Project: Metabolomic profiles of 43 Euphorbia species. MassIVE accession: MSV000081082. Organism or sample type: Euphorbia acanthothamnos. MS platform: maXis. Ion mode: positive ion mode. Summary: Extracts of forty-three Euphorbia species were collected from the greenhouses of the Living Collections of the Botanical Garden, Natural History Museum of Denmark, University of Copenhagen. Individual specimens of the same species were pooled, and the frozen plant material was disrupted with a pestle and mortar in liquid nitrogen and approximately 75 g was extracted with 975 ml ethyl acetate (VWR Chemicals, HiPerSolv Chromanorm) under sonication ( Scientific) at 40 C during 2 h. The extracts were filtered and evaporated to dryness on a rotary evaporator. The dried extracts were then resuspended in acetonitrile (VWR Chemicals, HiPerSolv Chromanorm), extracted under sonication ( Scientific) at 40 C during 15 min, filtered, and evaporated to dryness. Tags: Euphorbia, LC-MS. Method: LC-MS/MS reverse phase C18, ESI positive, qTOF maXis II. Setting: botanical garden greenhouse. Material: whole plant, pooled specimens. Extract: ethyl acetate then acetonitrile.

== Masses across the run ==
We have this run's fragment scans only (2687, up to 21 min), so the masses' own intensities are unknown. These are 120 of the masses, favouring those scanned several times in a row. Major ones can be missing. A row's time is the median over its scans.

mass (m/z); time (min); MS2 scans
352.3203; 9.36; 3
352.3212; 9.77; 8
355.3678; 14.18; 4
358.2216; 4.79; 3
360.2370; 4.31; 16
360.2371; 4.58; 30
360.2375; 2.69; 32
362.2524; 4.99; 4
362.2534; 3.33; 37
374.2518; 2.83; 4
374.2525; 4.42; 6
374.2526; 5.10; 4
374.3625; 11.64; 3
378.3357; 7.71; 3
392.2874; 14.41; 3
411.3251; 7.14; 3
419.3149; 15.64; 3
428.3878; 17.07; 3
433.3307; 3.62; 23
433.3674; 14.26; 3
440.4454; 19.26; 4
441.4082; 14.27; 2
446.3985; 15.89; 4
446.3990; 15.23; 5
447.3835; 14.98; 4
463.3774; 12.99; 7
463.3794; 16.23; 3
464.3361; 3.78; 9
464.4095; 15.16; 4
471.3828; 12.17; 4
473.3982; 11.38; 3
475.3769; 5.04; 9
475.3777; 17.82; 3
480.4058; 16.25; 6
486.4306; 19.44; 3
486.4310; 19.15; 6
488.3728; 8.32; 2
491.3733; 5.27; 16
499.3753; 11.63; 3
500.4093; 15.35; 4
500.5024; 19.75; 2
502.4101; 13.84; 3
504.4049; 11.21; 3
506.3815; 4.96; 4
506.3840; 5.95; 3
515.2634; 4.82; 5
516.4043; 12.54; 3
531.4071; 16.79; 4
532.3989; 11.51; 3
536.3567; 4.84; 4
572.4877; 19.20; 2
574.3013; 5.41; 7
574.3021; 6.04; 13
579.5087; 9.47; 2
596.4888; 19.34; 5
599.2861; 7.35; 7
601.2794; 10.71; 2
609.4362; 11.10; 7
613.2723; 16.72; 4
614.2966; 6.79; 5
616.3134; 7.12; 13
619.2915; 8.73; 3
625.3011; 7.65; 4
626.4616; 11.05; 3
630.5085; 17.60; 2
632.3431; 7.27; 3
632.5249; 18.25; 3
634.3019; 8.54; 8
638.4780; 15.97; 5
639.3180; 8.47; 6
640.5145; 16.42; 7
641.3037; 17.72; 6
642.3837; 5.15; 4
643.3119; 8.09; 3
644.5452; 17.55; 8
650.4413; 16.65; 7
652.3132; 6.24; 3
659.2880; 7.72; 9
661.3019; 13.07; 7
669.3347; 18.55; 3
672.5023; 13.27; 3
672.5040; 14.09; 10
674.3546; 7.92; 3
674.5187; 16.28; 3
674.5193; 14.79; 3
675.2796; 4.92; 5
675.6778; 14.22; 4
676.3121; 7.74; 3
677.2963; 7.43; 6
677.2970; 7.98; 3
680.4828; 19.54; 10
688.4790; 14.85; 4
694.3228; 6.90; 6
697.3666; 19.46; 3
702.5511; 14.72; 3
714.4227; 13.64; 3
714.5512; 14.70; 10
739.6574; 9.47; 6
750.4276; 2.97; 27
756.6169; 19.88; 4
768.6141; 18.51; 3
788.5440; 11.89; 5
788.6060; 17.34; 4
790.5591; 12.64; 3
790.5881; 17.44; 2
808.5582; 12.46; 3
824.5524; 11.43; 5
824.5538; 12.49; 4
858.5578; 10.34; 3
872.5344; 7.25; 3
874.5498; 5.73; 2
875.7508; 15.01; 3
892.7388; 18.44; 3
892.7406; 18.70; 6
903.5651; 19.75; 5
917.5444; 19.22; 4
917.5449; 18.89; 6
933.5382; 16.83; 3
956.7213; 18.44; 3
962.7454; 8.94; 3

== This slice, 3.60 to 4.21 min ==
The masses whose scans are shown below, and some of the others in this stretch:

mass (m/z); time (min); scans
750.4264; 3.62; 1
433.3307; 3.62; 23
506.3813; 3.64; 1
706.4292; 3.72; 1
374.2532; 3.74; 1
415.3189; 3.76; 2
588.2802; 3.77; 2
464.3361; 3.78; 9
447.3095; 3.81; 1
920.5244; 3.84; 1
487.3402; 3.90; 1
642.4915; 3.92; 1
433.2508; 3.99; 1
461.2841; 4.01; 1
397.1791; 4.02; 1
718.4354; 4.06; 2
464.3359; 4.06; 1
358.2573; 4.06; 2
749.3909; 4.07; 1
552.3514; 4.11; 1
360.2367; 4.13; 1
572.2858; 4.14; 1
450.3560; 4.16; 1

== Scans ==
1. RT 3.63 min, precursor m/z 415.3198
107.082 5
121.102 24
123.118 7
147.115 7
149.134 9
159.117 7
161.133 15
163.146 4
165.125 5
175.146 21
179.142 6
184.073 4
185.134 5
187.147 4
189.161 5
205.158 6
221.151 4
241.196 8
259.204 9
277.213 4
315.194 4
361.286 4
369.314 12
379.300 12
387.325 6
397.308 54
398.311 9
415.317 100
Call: The ion is C27H43O3+. Another ion of the same compound would help confirm this. (p = 0.94).
Assigned peaks:
m/z 147.115 C11H15+
m/z 159.117 C12H15+
m/z 165.125 C11H17O+
m/z 179.142 C12H19O+
m/z 187.147 C14H19+
m/z 205.158 C14H21O+
m/z 259.204 C18H27O+
m/z 315.194 C20H27O3+
m/z 361.286 C27H37+ (3 H2O lost)
m/z 369.314 C26H41O+ (CH2O2 lost)
m/z 387.325 C26H43O2+ (CO lost)
m/z 397.308 C27H41O2+ (H2O lost)
m/z 415.317 C27H43O3+ (precursor)

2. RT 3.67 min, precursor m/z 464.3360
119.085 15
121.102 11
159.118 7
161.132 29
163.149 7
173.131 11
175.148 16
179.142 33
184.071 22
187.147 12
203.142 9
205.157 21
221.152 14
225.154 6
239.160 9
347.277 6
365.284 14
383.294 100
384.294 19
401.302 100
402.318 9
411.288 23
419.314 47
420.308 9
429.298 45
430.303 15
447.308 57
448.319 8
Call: Likely formula C27H42O5 ([M+NH4]+, ion C27H46NO5+). (p = 0.94).
Assigned peaks:
m/z 119.085 C9H11+
m/z 173.131 C13H17+
m/z 175.148 C13H19+
m/z 179.142 C12H19O+
m/z 187.147 C14H19+
m/z 203.142 C14H19O+
m/z 205.157 C14H21O+
m/z 221.152 C14H21O2+
m/z 347.277 C19H39O5+
m/z 401.302 C26H41O3+ (CH5NO2 lost)
m/z 411.288 C27H39O3+ (2 H2O + NH3 lost)
m/z 419.314 C26H43O4+ (CH3NO lost)
m/z 420.308 C25H42NO4+ (C2H4O lost)
m/z 429.298 C27H41O4+ (H2O + NH3 lost)
m/z 447.308 C27H43O5+ (NH3 lost)

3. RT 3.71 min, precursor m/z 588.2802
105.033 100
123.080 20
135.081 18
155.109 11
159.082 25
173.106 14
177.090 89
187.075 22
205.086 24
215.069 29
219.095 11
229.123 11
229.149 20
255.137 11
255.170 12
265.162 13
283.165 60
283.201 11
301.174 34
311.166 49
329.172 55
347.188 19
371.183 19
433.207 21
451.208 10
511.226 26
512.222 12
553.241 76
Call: Neutral losses: H2O + NH3 to 553.241. Small ions: 173.106 C11H13N2+, 123.080 C8H11O+. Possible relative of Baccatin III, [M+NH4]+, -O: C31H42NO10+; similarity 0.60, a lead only.

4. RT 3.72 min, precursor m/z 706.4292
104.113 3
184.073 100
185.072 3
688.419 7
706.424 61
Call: Ion formula probably C35H65NO11P+.
Assigned peaks:
m/z 184.073 C5H15NO4P+
m/z 706.424 C35H65NO11P+ (precursor)

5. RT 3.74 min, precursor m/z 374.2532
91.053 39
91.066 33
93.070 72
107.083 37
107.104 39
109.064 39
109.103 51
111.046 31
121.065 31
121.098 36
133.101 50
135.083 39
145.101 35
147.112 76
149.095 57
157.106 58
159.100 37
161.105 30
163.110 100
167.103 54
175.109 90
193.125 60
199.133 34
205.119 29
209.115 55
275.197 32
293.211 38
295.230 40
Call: Ion formula probably C19H36NO6+. Much of the strong signal is not assigned to this ion.

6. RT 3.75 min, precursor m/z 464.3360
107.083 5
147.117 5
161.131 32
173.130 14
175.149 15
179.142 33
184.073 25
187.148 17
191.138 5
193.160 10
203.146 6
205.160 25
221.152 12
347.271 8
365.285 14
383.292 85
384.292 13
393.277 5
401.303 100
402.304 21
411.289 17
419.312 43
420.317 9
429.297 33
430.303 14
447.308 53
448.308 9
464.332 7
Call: Likely formula C27H42O5 ([M+NH4]+, ion C27H46NO5+). (p = 0.95).
Assigned peaks:
m/z 179.142 C12H19O+
m/z 221.152 C14H21O2+
m/z 347.271 C26H35+
m/z 383.292 C26H39O2+
m/z 393.277 C27H37O2+
m/z 401.303 C26H41O3+ (CH5NO2 lost)
m/z 419.312 C26H43O4+ (CH3NO lost)
m/z 429.297 C27H41O4+ (H2O + NH3 lost)
m/z 447.308 C27H43O5+ (NH3 lost)
m/z 464.332 C27H46NO5+ (precursor)

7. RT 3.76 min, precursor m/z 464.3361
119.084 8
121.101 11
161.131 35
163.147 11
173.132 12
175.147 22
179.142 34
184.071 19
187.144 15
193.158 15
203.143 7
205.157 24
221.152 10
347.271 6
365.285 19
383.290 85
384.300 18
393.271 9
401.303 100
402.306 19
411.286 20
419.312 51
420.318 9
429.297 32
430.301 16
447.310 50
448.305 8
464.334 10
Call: Likely formula C27H42O5 ([M+NH4]+, ion C27H46NO5+). (p = 0.95).
Assigned peaks:
m/z 119.084 C9H11+
m/z 163.147 C12H19+
m/z 173.132 C13H17+
m/z 175.147 C13H19+
m/z 179.142 C12H19O+
m/z 193.158 C13H21O+
m/z 205.157 C14H21O+
m/z 221.152 C14H21O2+
m/z 347.271 C26H35+
m/z 384.300 C26H40O2+•
m/z 401.303 C26H41O3+ (CH5NO2 lost)
m/z 411.286 C27H39O3+ (2 H2O + NH3 lost)
m/z 419.312 C26H43O4+ (CH3NO lost)
m/z 429.297 C27H41O4+ (H2O + NH3 lost)
m/z 464.334 C27H46NO5+ (precursor)

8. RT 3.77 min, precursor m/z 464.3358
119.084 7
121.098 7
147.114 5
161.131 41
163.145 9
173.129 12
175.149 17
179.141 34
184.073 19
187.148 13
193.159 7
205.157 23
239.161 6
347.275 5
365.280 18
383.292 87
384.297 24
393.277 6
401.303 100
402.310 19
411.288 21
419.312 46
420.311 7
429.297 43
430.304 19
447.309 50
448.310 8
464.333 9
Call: The ion is C27H46NO5+. (p = 1.00).
Assigned peaks:
m/z 179.141 C12H19O+
m/z 187.148 C14H19+
m/z 205.157 C14H21O+
m/z 365.280 C26H37O+
m/z 383.292 C26H39O2+
m/z 393.277 C27H37O2+
m/z 401.303 C26H41O3+ (CH5NO2 lost)
m/z 402.310 C26H42O3+•
m/z 411.288 C27H39O3+ (2 H2O + NH3 lost)
m/z 419.312 C26H43O4+ (CH3NO lost)
m/z 429.297 C27H41O4+ (H2O + NH3 lost)
m/z 430.304 C27H42O4+•
m/z 447.309 C27H43O5+ (NH3 lost)
m/z 464.333 C27H46NO5+ (precursor)

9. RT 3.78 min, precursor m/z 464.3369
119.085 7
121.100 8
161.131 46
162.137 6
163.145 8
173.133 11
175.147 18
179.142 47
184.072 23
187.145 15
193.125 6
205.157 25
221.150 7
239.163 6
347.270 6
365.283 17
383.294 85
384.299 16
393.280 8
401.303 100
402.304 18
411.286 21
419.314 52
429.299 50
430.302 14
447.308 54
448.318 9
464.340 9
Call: The ion is C27H46NO5+. (p = 1.00).
Assigned peaks:
m/z 119.085 C9H11+
m/z 175.147 C13H19+
m/z 179.142 C12H19O+
m/z 205.157 C14H21O+
m/z 239.163 C14H23O3+
m/z 347.270 C26H35+
m/z 365.283 C26H37O+
m/z 383.294 C26H39O2+
m/z 401.303 C26H41O3+ (CH5NO2 lost)
m/z 411.286 C27H39O3+ (2 H2O + NH3 lost)
m/z 419.314 C26H43O4+ (CH3NO lost)
m/z 429.299 C27H41O4+ (H2O + NH3 lost)
m/z 447.308 C27H43O5+ (NH3 lost)

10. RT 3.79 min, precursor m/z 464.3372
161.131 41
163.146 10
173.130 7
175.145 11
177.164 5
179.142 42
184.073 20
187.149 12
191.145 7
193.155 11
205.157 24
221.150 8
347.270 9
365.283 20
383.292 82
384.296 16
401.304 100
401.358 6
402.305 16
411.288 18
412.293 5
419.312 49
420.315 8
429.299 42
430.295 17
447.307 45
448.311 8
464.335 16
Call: Likely formula C27H42O5 ([M+NH4]+, ion C27H46NO5+). (p = 0.95).
Assigned peaks:
m/z 163.146 C12H19+
m/z 179.142 C12H19O+
m/z 205.157 C14H21O+
m/z 347.270 C26H35+
m/z 365.283 C26H37O+
m/z 383.292 C26H39O2+
m/z 401.304 C26H41O3+ (CH5NO2 lost)
m/z 411.288 C27H39O3+ (2 H2O + NH3 lost)
m/z 419.312 C26H43O4+ (CH3NO lost)
m/z 429.299 C27H41O4+ (H2O + NH3 lost)
m/z 447.307 C27H43O5+ (NH3 lost)
m/z 464.335 C27H46NO5+ (precursor)

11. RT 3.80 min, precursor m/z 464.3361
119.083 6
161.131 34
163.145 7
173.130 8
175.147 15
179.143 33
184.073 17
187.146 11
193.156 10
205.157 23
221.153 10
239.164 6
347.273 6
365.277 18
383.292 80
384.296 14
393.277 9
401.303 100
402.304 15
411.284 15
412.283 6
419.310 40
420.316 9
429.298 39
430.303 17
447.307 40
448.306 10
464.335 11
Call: Likely formula C27H42O5 ([M+NH4]+, ion C27H46NO5+). (p = 0.95).
Assigned peaks:
m/z 175.147 C13H19+
m/z 179.143 C12H19O+
m/z 187.146 C14H19+
m/z 205.157 C14H21O+
m/z 221.153 C14H21O2+
m/z 383.292 C26H39O2+
m/z 393.277 C27H37O2+
m/z 401.303 C26H41O3+ (CH5NO2 lost)
m/z 412.283 C26H38NO3+
m/z 429.298 C27H41O4+ (H2O + NH3 lost)
m/z 447.307 C27H43O5+ (NH3 lost)
m/z 464.335 C27H46NO5+ (precursor)

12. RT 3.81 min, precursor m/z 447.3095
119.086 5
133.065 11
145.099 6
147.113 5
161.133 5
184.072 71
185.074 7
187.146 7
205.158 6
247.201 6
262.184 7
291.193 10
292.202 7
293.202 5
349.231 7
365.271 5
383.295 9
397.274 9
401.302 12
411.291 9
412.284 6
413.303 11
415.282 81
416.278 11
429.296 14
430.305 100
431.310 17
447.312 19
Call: Elutes with scan 2, and the two masses fit one molecule, C27H42O5, as [M+NH4]+ there and [M+H]+ here. Going by this scan only: Neutral losses: H2O to 429.296, CH4O to 415.282, CH2O2 to 401.302.

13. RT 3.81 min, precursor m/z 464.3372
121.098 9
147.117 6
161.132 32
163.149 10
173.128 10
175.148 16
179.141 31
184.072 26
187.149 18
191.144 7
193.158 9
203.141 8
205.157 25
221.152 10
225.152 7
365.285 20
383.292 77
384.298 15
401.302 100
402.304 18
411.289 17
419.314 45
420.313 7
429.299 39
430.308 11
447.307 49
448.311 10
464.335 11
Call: Likely formula C27H42O5 ([M+NH4]+, ion C27H46NO5+). (p = 0.94).
Assigned peaks:
m/z 175.148 C13H19+
m/z 179.141 C12H19O+
m/z 193.158 C13H21O+
m/z 203.141 C14H19O+
m/z 205.157 C14H21O+
m/z 221.152 C14H21O2+
m/z 383.292 C26H39O2+
m/z 401.302 C26H41O3+ (CH5NO2 lost)
m/z 419.314 C26H43O4+ (CH3NO lost)
m/z 429.299 C27H41O4+ (H2O + NH3 lost)
m/z 447.307 C27H43O5+ (NH3 lost)
m/z 464.335 C27H46NO5+ (precursor)

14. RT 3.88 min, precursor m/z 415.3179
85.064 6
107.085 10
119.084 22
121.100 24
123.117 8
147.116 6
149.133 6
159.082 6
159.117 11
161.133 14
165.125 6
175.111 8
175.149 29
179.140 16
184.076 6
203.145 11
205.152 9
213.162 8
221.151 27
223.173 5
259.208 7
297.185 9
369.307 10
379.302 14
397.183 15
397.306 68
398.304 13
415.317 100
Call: Neutral losses: H2O to 397.306. Small ions: 159.117 C12H15+, 147.116 C11H15+, 107.085 C8H11+, 85.064 C5H9O+.

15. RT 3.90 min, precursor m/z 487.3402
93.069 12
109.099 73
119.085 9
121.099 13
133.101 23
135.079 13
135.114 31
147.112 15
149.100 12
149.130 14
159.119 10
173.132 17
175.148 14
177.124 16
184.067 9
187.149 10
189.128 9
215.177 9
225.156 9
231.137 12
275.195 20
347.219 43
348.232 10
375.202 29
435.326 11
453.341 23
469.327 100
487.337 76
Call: The ion is C30H47O5+.

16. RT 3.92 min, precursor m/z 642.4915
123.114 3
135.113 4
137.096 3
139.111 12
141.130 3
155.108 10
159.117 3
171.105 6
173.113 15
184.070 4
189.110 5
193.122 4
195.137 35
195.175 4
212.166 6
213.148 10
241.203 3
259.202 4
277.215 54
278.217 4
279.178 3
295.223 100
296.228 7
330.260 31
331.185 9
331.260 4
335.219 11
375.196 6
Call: Ion formula probably C36H68NO8+. (p = 0.57).
Assigned peaks:
m/z 139.111 C9H15O+
m/z 193.122 C12H17O2+
m/z 195.137 C12H19O2+
m/z 277.215 C18H29O2+
m/z 330.260 C18H36NO4+
m/z 335.219 C20H31O4+

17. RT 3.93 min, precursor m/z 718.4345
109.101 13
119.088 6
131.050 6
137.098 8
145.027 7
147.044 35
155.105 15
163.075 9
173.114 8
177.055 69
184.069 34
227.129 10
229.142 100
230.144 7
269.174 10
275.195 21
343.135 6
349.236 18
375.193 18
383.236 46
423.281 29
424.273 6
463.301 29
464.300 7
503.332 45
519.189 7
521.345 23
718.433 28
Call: Ion formula probably C36H64NO13+. (p = 0.72).
Assigned peaks:
m/z 109.101 C8H13+
m/z 145.027 C9H5O2+
m/z 155.105 C9H15O2+
m/z 163.075 C10H11O2+
m/z 177.055 C13H7N+•
m/z 229.142 C12H21O4+
m/z 269.174 C15H25O4+
m/z 349.236 C21H33O4+
m/z 375.193 C25H27O3+
m/z 463.301 C27H43O6+
m/z 521.345 C30H49O7+
m/z 718.433 C36H64NO13+ (precursor)

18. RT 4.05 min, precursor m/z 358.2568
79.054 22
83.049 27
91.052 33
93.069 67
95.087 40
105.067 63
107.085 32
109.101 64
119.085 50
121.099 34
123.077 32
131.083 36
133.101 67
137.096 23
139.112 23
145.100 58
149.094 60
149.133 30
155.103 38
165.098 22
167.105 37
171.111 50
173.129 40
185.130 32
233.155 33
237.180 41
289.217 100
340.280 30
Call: Ion formula probably C19H36NO5+. This scan alone may not settle the call.

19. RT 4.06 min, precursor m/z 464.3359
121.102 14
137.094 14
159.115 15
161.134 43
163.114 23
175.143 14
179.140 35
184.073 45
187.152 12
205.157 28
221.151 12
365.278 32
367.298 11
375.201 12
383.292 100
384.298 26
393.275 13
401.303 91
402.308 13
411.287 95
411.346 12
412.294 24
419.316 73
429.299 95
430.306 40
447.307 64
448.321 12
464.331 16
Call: Neutral losses: NH3 to 447.307. Ranked ion formulas (unconfirmed): C27H46NO5+, score 0.81. Assuming C27H46NO5+: assigned ions: 447.307 C27H43O5+, 429.299 C27H41O4+, 411.287 C27H39O3+, 401.303 C26H41O3+, 393.275 C27H37O2+, 383.292 C26H39O2+, 367.298 C26H39O+, 205.157 C14H21O+, 137.094 C9H13O+.

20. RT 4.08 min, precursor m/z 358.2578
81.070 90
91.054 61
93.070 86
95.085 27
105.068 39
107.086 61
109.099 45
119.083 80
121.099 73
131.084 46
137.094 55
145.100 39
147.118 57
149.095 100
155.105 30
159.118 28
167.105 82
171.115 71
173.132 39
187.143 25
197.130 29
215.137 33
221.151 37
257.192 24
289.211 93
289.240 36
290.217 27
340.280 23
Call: Ion formula probably C19H36NO5+.

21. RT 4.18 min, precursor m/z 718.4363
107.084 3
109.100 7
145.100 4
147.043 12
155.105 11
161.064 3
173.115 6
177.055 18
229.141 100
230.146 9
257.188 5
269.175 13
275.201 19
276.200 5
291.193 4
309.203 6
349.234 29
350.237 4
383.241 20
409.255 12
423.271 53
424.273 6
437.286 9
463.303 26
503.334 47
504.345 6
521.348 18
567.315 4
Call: Likely formula C36H60O13 ([M+NH4]+, ion C36H64NO13+). (p = 0.72).
Assigned peaks:
m/z 109.100 C8H13+
m/z 147.043 C9H7O2+
m/z 155.105 C9H15O2+
m/z 229.141 C12H21O4+
m/z 257.188 C18H25O+
m/z 269.175 C18H23NO+•
m/z 349.234 C21H33O4+
m/z 383.241 C21H35O6+
m/z 409.255 C23H37O6+
m/z 423.271 C24H39O6+
m/z 437.286 C25H41O6+
m/z 463.303 C27H43O6+
m/z 521.348 C33H47NO4+•

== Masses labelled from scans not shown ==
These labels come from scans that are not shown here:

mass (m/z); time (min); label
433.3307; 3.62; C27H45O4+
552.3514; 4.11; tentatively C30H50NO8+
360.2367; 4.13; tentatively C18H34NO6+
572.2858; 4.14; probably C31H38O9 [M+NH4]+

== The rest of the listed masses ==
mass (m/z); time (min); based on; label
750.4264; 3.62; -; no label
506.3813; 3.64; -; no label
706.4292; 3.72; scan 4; tentatively C35H65NO11P+
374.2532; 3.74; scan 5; tentatively C19H36NO6+ (the spectrum may be mixed)
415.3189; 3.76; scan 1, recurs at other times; probably C27H43O3+ (perhaps background, or a peak's tail)
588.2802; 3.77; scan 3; no label
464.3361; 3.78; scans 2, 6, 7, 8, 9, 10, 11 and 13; probably C27H42O5 [M+NH4]+
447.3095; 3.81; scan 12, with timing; probably [M+H]+ of the molecule that gives 464.3361 (C27H42O5)
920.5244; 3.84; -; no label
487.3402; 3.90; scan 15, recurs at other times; probably C30H47O5+ (perhaps background, or a peak's tail)
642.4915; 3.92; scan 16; tentatively C36H68NO8+
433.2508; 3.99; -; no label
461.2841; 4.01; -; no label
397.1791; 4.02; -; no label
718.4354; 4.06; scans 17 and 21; probably C36H60O13 [M+NH4]+
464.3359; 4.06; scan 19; no label
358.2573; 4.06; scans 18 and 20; tentatively C19H36NO5+
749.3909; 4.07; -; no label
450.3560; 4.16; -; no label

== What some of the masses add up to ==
- At 3.78 min, 2 masses probably come from one molecule, C27H42O5: 464.3361 [M+NH4]+ and 447.3095 [M+H]+.